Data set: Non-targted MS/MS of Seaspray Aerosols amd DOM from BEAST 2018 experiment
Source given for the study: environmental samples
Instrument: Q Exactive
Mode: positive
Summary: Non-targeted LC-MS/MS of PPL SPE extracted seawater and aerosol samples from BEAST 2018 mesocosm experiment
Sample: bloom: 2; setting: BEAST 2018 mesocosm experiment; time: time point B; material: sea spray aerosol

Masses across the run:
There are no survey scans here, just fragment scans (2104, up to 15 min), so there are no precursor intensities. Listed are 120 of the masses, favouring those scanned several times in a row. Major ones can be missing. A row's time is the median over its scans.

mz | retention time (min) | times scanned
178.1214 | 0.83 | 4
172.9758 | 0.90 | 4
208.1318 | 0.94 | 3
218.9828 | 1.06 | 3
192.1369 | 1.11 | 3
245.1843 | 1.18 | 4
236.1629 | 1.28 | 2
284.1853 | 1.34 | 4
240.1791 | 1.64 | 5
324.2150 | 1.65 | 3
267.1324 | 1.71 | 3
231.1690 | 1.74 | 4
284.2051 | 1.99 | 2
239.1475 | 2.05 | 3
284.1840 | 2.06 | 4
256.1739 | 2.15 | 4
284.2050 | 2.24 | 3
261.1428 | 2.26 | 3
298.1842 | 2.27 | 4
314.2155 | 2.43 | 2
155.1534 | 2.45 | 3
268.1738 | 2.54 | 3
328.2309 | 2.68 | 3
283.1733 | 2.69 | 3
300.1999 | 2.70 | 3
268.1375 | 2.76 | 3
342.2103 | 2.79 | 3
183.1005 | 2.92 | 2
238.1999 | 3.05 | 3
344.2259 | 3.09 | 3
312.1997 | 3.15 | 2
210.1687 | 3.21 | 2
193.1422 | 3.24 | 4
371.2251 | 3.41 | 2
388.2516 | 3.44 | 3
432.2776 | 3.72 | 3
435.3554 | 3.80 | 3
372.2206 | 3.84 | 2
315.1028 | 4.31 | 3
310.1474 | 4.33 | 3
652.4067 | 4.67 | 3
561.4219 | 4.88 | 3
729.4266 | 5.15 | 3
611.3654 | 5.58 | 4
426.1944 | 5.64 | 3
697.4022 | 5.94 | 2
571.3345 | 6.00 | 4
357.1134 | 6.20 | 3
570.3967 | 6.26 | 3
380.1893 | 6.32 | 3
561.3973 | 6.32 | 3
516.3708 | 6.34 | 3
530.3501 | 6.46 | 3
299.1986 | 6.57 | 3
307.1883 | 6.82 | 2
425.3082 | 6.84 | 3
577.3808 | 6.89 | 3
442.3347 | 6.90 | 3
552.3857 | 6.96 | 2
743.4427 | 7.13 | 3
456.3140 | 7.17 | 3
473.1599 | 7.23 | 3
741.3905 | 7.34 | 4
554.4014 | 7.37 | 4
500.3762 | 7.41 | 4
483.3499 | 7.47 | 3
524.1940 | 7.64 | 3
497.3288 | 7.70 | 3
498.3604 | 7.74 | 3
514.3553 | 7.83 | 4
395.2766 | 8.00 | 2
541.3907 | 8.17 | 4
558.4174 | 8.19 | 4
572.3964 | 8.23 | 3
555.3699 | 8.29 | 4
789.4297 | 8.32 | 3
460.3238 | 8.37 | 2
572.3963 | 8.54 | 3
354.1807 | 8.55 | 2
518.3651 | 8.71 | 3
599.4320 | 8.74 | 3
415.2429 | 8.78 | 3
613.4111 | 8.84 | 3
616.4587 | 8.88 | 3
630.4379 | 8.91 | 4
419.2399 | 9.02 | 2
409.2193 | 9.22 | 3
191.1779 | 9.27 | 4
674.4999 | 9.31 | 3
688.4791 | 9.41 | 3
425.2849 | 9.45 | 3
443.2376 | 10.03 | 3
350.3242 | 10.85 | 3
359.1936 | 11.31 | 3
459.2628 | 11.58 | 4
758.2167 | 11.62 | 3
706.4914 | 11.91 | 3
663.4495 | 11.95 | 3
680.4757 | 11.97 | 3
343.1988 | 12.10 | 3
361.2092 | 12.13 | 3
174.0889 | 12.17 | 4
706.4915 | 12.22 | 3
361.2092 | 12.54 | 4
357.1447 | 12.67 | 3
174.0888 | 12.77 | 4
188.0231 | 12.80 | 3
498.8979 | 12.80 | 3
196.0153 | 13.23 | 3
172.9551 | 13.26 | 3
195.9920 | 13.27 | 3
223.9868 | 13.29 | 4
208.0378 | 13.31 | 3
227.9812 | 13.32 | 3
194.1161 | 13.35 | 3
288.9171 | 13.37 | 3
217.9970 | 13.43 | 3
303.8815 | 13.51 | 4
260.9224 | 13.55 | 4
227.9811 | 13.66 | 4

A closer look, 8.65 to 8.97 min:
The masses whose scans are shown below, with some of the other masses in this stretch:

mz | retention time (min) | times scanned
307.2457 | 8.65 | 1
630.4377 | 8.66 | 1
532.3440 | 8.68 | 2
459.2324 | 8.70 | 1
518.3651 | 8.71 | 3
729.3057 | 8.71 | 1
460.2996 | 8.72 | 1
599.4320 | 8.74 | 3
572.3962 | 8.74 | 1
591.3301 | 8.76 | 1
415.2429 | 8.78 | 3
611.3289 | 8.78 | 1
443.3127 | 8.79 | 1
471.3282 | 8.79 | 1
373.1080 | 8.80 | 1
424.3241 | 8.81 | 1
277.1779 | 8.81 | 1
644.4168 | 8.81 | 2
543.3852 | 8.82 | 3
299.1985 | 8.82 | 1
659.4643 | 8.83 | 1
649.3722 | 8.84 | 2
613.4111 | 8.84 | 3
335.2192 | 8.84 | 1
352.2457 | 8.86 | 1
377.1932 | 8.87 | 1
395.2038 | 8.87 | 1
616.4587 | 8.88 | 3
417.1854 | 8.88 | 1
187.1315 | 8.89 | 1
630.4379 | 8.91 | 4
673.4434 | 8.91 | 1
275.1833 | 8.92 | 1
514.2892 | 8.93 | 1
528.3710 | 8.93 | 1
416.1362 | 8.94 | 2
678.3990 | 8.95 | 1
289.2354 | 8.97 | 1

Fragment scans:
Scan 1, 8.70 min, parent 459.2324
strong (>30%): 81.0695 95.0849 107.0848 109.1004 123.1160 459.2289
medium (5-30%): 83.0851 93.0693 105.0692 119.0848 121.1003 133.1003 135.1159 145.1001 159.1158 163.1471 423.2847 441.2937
Ranked ion formulas (unconfirmed): C19H40O10P+ 0.14. Low-mass fragments fit 163.1471 C12H19+, 159.1158 C12H15+, 145.1001 C11H13+, 135.1159 C10H15+, 133.1003 C10H13+, 123.1160 C9H15+, 121.1003 C9H13+, 119.0848 C9H11+, 109.1004 C8H13+, 107.0848 C8H11+, 105.0692 C8H9+, 95.0849 C7H11+, 93.0693 C7H9+, 83.0851 C6H11+, 81.0695 C6H9+.

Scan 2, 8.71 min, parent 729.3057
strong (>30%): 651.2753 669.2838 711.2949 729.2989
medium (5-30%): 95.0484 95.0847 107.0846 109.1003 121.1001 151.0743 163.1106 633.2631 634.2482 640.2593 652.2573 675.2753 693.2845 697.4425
Ranked ion formulas (unconfirmed): C37H44F3N4O8+ 0.72; C37H46N4NaO10+ 0.27. The first would be C37H43F3N4O8 as [M+H]+. If C37H44F3N4O8+: assigned ions: 711.2949 C37H42F3N4O7+, 693.2845 C37H40F3N4O6+, 675.2753 C37H38F3N4O5+, 669.2838 C35H40F3N4O6+, 652.2573 C35H37F3N3O6+, 651.2753 C35H38F3N4O5+, 640.2593 C34H37F3N3O6+, 634.2482 C35H35F3N3O5+, 163.1106 C11H15O+, 151.0743 C9H11O2+, 121.1001 C9H13+, 109.1003 C8H13+, 107.0846 C8H11+, 95.0847 C7H11+, 95.0484 C6H7O+. Neutral losses: H2O to 711.2949, 2 H2O to 693.2845, 3 H2O to 675.2753, C2H4O2 to 669.2838.

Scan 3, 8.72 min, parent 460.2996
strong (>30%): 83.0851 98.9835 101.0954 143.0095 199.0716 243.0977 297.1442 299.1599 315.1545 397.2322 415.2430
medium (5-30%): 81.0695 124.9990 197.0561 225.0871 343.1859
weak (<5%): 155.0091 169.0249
C20H47NO8P+; most likely C20H43O8P as [M+NH4]+. No structure assigned.
Annotated peaks:
415.2430 C18H40O8P+ loss of C2H7N
397.2322 C18H38O7P+
343.1859 C14H32O7P+
315.1545 C12H28O7P+
299.1599 C12H28O6P+
243.0977 C8H20O6P+
225.0871 C8H18O5P+
199.0716 C6H16O5P+
197.0561 C6H14O5P+
169.0249 C4H10O5P+
155.0091 C3H8O5P+
143.0095 C2H8O5P+
124.9990 C2H6O4P+
101.0954 C6H13O+
98.9835 H4O4P+
83.0851 C6H11+
81.0695 C6H9+

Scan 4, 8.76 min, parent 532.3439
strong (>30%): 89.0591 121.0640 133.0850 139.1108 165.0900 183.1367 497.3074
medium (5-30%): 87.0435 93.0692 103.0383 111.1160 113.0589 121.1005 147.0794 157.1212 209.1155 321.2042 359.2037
C27H50NO9+; most likely C27H46O9 as [M+NH4]+. No structure assigned.
Annotated peaks:
497.3074 C27H45O8+ loss of H2O + NH3
359.2037 C18H31O7+
209.1155 C12H17O3+
183.1367 C11H19O2+
165.0900 C10H13O2+
157.1212 C9H17O2+
147.0794 C10H11O+
139.1108 C9H15O+
133.0850 C6H13O3+
121.1005 C9H13+
121.0640 C8H9O+
113.0589 C6H9O2+
111.1160 C8H15+
103.0383 C4H7O3+
93.0692 C7H9+
89.0591 C4H9O2+
87.0435 C4H7O2+

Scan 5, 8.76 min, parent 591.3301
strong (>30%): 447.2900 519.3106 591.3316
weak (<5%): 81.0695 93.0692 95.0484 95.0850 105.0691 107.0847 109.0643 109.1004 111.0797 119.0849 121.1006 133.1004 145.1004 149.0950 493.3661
Best ion formula, uncertain: C27H52NaO12+.
Annotated peaks:
591.3316 precursor
519.3106 C24H48NaO10+ loss of C3H4O2
447.2900 C21H44NaO8+
149.0950 C10H13O+
109.1004 C8H13+
95.0850 C7H11+
93.0692 C7H9+
81.0695 C6H9+

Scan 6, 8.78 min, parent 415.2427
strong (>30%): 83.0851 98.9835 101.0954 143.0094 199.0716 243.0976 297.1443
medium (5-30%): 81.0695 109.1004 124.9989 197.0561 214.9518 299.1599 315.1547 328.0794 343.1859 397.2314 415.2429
C18H39O8P, [M+H]+: CC(O)CCOCCOP(=O)(OCCOCCCC)OCCOCCCC or an isomer (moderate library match).
Annotated peaks:
415.2429 precursor
397.2314 C18H38O7P+ loss of H2O
343.1859 C14H32O7P+ loss of C4H8O
315.1547 C12H28O7P+
299.1599 C12H28O6P+
297.1443 C12H26O6P+
243.0976 C8H20O6P+
199.0716 C6H16O5P+
197.0561 C6H14O5P+
143.0094 C2H8O5P+
124.9989 C2H6O4P+
101.0954 C6H13O+
98.9835 H4O4P+
83.0851 C6H11+
81.0695 C6H9+

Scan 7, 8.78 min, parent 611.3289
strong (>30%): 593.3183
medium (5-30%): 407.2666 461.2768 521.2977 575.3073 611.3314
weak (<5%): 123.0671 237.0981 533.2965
Ranked ion formulas (unconfirmed): C34H47N2O8+ 0.86. The first would be C34H46N2O8 as [M+H]+. If C34H47N2O8+: fragment formulas: 593.3183 C34H45N2O7+, 575.3073 C34H43N2O6+, 533.2965 C32H41N2O5+, 521.2977 C31H41N2O5+, 461.2768 C29H37N2O3+, 407.2666 C26H35N2O2+. Neutral losses: H2O to 593.3183, 2 H2O to 575.3073.

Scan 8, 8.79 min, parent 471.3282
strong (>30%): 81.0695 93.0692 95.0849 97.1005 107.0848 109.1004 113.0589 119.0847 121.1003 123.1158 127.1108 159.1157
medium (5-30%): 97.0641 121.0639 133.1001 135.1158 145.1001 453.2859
Formula only (level 4): C26H46O7, [M+H]+.
Annotated peaks:
159.1157 C12H15+
145.1001 C11H13+
135.1158 C10H15+
133.1001 C10H13+
127.1108 C8H15O+
123.1158 C9H15+
121.1003 C9H13+
121.0639 C8H9O+
119.0847 C9H11+
113.0589 C6H9O2+
109.1004 C8H13+
107.0848 C8H11+
97.1005 C7H13+
97.0641 C6H9O+
95.0849 C7H11+
93.0692 C7H9+
81.0695 C6H9+

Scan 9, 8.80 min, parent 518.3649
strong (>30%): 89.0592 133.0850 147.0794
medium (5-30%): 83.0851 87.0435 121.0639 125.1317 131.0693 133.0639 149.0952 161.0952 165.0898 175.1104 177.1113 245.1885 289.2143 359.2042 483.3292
C27H52NO8+; most likely C27H48O8 as [M+NH4]+. No structure assigned.
Annotated peaks:
483.3292 C27H47O7+ loss of H2O + NH3
359.2042 C18H31O7+
245.1885 C17H25O+
175.1104 C12H15O+
165.0898 C10H13O2+
161.0952 C11H13O+
149.0952 C10H13O+
147.0794 C10H11O+
133.0639 C9H9O+
131.0693 C6H11O3+
125.1317 C9H17+
121.0639 C8H9O+
87.0435 C4H7O2+
83.0851 C6H11+

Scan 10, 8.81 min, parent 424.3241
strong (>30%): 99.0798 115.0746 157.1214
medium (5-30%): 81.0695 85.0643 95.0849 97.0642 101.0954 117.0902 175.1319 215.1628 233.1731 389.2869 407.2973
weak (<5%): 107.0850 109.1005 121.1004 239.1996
Tentatively C=CCOCC(C)OCC(C)OCC(C)OCC(C)OCC(C)OCC(C)O or a related isomer (C21H42O7, [M+NH4]+). Likely class: Organooxygen compounds.
Annotated peaks:
407.2973 C21H43O7+ loss of NH3
389.2869 C21H41O6+ loss of H2O + NH3
233.1731 C12H25O4+
215.1628 C12H23O3+
175.1319 C9H19O3+
157.1214 C9H17O2+
121.1004 C9H13+
117.0902 C6H13O2+
115.0746 C6H11O2+
109.1005 C8H13+
101.0954 C6H13O+
99.0798 C6H11O+
97.0642 C6H9O+
95.0849 C7H11+
85.0643 C5H9O+
81.0695 C6H9+
Chance of each structure for C21H42O7 [M+NH4]+:
C=CCOCC(C)OCC(C)OCC(C)OCC(C)OCC(C)OCC(C)O 41%
not listed 59%

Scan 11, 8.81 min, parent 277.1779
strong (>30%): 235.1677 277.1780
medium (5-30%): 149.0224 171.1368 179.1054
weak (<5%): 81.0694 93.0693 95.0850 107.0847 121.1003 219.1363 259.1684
The ion is C17H25O3+.
Annotated peaks:
277.1780 precursor
235.1677 C15H23O2+ loss of C2H2O
179.1054 C11H15O2+ loss of C6H10O
171.1368 C10H19O2+
149.0224 C8H5O3+

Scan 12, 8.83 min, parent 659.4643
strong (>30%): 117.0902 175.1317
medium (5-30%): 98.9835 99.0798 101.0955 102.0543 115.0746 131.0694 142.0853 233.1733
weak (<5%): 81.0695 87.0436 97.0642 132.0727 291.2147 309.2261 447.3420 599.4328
Low-mass fragments fit 142.0853 C7H12NO2+, 131.0694 C6H11O3+, 117.0902 C6H13O2+, 115.0746 C6H11O2+, 102.0543 C4H8NO2+, 101.0955 C6H13O+, 99.0798 C6H11O+.

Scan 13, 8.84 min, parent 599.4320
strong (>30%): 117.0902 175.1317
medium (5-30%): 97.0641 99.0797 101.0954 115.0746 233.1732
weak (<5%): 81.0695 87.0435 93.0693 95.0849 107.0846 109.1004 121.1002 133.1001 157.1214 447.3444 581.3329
PPG (10), CC(O)COC(C)COC(C)COC(C)COC(C)COC(C)COC(C)COC(C)COC(C)COC(C)CO or a close isomer (C30H62O11, [M+H]+). Likely class: Organooxygen compounds.
Annotated peaks:
233.1732 C12H25O4+
175.1317 C9H19O3+
117.0902 C6H13O2+
115.0746 C6H11O2+
101.0954 C6H13O+
99.0797 C6H11O+
97.0641 C6H9O+
Chance of each structure for C30H62O11 [M+H]+:
PPG (10), CC(O)COC(C)COC(C)COC(C)COC(C)COC(C)COC(C)COC(C)COC(C)COC(C)CO 50%
CC(O)COC(C)COC(C)COC(C)COC(C)COCC(C)OCC(C)OCC(C)OCC(C)OCC(C)O 9%
not listed 41%

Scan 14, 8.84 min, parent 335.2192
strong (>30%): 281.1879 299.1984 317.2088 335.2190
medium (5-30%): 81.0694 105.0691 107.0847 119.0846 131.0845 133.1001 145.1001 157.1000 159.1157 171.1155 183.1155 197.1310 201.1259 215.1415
The ion is C20H31O4+.
Annotated peaks:
335.2190 precursor
317.2088 C20H29O3+ loss of H2O
299.1984 C20H27O2+ loss of 2 H2O
281.1879 C20H25O+ loss of 3 H2O
215.1415 C15H19O+
201.1259 C14H17O+
183.1155 C14H15+
171.1155 C13H15+
159.1157 C12H15+
157.1000 C12H13+
145.1001 C11H13+
133.1001 C10H13+
131.0845 C10H11+
119.0846 C9H11+
107.0847 C8H11+
105.0691 C8H9+
81.0694 C6H9+

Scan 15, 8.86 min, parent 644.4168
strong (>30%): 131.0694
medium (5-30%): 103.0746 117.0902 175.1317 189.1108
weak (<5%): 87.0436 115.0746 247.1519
C30H62NO13+; most likely C30H58O13 as [M+NH4]+. No structure assigned. Likely class: Carboxylic acids and derivatives.
Annotated peaks:
189.1108 C9H17O4+
175.1317 C9H19O3+
131.0694 C6H11O3+
117.0902 C6H13O2+
103.0746 C5H11O2+

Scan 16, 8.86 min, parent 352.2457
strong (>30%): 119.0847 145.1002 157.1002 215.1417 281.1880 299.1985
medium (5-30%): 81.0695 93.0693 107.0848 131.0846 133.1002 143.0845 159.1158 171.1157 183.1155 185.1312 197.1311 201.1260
C20H34NO4+; most likely C20H30O4 as [M+NH4]+. No structure assigned.
Annotated peaks:
299.1985 C20H27O2+ loss of 2 H2O + NH3
281.1880 C20H25O+
185.1312 C14H17+
183.1155 C14H15+
171.1157 C13H15+
159.1158 C12H15+
157.1002 C12H13+
145.1002 C11H13+
143.0845 C11H11+
133.1002 C10H13+
131.0846 C10H11+
119.0847 C9H11+
107.0848 C8H11+
93.0693 C7H9+
81.0695 C6H9+

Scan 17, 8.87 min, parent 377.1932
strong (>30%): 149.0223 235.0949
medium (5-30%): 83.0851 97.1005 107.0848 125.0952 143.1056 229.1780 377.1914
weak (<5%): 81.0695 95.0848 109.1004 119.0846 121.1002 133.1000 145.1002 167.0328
The ion is C21H29O6+.
Annotated peaks:
377.1914 precursor
235.0949 C13H15O4+
229.1780 C13H25O3+
149.0223 C8H5O3+
143.1056 C8H15O2+
125.0952 C8H13O+
107.0848 C8H11+
97.1005 C7H13+
83.0851 C6H11+

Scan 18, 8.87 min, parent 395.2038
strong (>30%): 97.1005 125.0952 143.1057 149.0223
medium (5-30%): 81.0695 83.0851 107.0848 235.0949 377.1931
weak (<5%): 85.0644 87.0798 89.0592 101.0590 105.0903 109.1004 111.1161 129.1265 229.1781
C21H31O7+; most likely C21H30O7 as [M+H]+. No structure assigned.
Annotated peaks:
377.1931 C21H29O6+ loss of H2O
235.0949 C13H15O4+
149.0223 C8H5O3+
143.1057 C8H15O2+
125.0952 C8H13O+
111.1161 C8H15+
109.1004 C8H13+
107.0848 C8H11+
105.0903 C5H13O2+
97.1005 C7H13+
87.0798 C5H11O+
83.0851 C6H11+
81.0695 C6H9+

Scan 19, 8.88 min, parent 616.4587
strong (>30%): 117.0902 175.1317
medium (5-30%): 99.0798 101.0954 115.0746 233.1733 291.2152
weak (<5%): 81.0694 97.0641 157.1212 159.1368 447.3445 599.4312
PPG (10), CC(O)COC(C)COC(C)COC(C)COC(C)COC(C)COC(C)COC(C)COC(C)COC(C)CO or a close isomer (C30H62O11, [M+NH4]+). Likely class: Organooxygen compounds.
Annotated peaks:
291.2152 C15H31O5+
233.1733 C12H25O4+
175.1317 C9H19O3+
117.0902 C6H13O2+
115.0746 C6H11O2+
101.0954 C6H13O+
99.0798 C6H11O+
97.0641 C6H9O+
Chance of each structure for C30H62O11 [M+NH4]+:
PPG (10), CC(O)COC(C)COC(C)COC(C)COC(C)COC(C)COC(C)COC(C)COC(C)COC(C)CO 48%
CC(O)COC(C)COC(C)COC(C)COC(C)COCC(C)OCC(C)OCC(C)OCC(C)OCC(C)O 10%
not listed 42%

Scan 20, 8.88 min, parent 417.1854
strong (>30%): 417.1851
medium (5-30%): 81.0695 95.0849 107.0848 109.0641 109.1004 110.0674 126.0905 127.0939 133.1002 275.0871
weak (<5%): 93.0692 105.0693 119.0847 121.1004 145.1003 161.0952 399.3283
Comes out with scan 18, and together they fit one molecule, C21H30O7, as [M+H]+ there and [M+Na]+ here. So this ion is probably C21H30NaO7+.
Annotated peaks:
417.1851 precursor
275.0871 C13H16NaO5+
161.0952 C11H13O+
145.1003 C11H13+
133.1002 C10H13+
121.1004 C9H13+
119.0847 C9H11+
109.1004 C8H13+
109.0641 C7H9O+
107.0848 C8H11+
105.0693 C8H9+
95.0849 C7H11+
93.0692 C7H9+
81.0695 C6H9+

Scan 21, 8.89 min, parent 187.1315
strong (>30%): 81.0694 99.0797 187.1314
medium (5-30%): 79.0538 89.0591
The ion is C10H19O3+.
Annotated peaks:
187.1314 precursor
99.0797 C6H11O+ loss of C4H8O2
89.0591 C4H9O2+ loss of C6H10O
81.0694 C6H9+
79.0538 C6H7+

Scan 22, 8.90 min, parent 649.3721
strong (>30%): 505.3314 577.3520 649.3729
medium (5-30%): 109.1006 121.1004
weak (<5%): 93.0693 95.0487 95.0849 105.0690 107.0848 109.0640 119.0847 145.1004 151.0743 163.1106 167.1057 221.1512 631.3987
Elutes with scan 15, and the two masses fit one molecule, C30H58O13, as [M+NH4]+ there and [M+Na]+ here. The ion is then C30H58NaO13+.
Annotated peaks:
649.3729 precursor
577.3520 C27H54NaO11+ loss of C3H4O2
505.3314 C24H50NaO9+
221.1512 C14H21O2+
167.1057 C10H15O2+
163.1106 C11H15O+
151.0743 C9H11O2+
145.1004 C11H13+
121.1004 C9H13+
119.0847 C9H11+
109.1006 C8H13+
109.0640 C7H9O+
107.0848 C8H11+
105.0690 C8H9+
95.0849 C7H11+
95.0487 C6H7O+
93.0693 C7H9+

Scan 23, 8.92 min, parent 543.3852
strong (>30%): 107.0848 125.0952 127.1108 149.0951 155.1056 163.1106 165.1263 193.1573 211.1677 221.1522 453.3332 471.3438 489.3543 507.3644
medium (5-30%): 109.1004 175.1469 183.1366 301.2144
C30H55O8+; most likely C30H54O8 as [M+H]+. No structure assigned. Likely class: Prenol lipids.
Annotated peaks:
507.3644 C30H51O6+ loss of 2 H2O
489.3543 C30H49O5+ loss of 3 H2O
471.3438 C30H47O4+
453.3332 C30H45O3+
221.1522 C14H21O2+
211.1677 C13H23O2+
193.1573 C13H21O+
183.1366 C11H19O2+
175.1469 C13H19+
165.1263 C11H17O+
163.1106 C11H15O+
155.1056 C9H15O2+
149.0951 C10H13O+
127.1108 C8H15O+
125.0952 C8H13O+
109.1004 C8H13+
107.0848 C8H11+

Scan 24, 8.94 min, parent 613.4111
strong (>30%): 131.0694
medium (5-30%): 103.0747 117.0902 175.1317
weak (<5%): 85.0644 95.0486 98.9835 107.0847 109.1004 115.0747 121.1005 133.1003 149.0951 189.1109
Best ion formula, uncertain: C30H61O12+.
Annotated peaks:
189.1109 C9H17O4+
175.1317 C9H19O3+
131.0694 C6H11O3+
117.0902 C6H13O2+
115.0747 C6H11O2+
103.0747 C5H11O2+

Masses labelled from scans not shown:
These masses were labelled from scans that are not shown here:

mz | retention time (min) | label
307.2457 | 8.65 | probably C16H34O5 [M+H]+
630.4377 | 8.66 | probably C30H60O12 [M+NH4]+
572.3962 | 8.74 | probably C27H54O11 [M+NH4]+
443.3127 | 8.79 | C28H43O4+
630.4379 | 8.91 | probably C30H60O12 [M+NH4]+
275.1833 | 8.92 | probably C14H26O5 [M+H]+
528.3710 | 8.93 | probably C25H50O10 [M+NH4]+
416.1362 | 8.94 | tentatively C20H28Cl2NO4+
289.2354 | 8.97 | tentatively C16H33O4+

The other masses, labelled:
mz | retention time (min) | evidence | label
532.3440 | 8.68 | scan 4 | probably C27H46O9 [M+NH4]+
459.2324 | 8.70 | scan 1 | unknown
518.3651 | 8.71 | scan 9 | probably C27H48O8 [M+NH4]+
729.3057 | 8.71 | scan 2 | unknown
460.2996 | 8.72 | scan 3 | probably C20H43O8P [M+NH4]+
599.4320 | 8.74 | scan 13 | PPG (10) or an isomer, C30H62O11 [M+H]+, usually a lab contaminant
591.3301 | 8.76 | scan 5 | tentatively C27H52NaO12+
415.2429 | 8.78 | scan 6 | tentatively CCCCOCCOP(=O)(OCCOCCCC)OCCOCCC(C)O or an isomer, C18H39O8P [M+H]+, usually a lab contaminant
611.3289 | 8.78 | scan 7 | unknown
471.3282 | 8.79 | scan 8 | probably C26H46O7 [M+H]+
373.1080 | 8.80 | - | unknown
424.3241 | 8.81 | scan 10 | tentatively C=CCOCC(C)OCC(C)OCC(C)OCC(C)OCC(C)OCC(C)O or an isomer, C21H42O7 [M+NH4]+, usually a lab contaminant
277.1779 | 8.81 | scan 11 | C17H25O3+
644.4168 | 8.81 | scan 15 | probably C30H58O13 [M+NH4]+
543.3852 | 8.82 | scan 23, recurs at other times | probably C30H54O8 [M+H]+ (perhaps background, or a peak's tail)
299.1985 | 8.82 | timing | probably [M+H-2H2O]+ of the molecule that gives 352.2457 (C20H30O4)
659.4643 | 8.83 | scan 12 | unknown
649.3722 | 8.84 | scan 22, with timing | probably [M+Na]+ of the molecule that gives 644.4168 (C30H58O13)
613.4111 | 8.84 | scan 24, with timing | probably [M+H]+ of the molecule that gives 630.4379 (C30H60O12)
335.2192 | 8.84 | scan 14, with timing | probably [M+H]+ of the molecule that gives 352.2457 (C20H30O4)
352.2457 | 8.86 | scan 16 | probably C20H30O4 [M+NH4]+
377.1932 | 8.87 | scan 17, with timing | probably [M+H-H2O]+ of the molecule that gives 395.2038 (C21H30O7)
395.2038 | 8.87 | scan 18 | probably C21H30O7 [M+H]+
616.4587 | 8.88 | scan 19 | PPG (10) or an isomer, C30H62O11 [M+NH4]+, usually a lab contaminant
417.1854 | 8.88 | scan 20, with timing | probably [M+Na]+ of the molecule that gives 395.2038 (C21H30O7)
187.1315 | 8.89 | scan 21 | C10H19O3+
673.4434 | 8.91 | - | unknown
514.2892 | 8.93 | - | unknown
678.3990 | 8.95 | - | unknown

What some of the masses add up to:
- At 8.81 min, 2 masses probably come from one molecule, C30H58O13: 644.4168 [M+NH4]+ and 649.3722 [M+Na]+.
- At 8.86 min, 3 masses probably come from one molecule, C20H30O4: 352.2457 [M+NH4]+, 335.2192 [M+H]+ and 299.1985 [M+H-2H2O]+.
- At 8.87 min, 3 masses probably come from one molecule, C21H30O7: 395.2038 [M+H]+, 417.1854 [M+Na]+ and 377.1932 [M+H-H2O]+.
- At 8.91 min, 2 masses probably come from one molecule, C30H60O12: 630.4379 [M+NH4]+ and 613.4111 [M+H]+.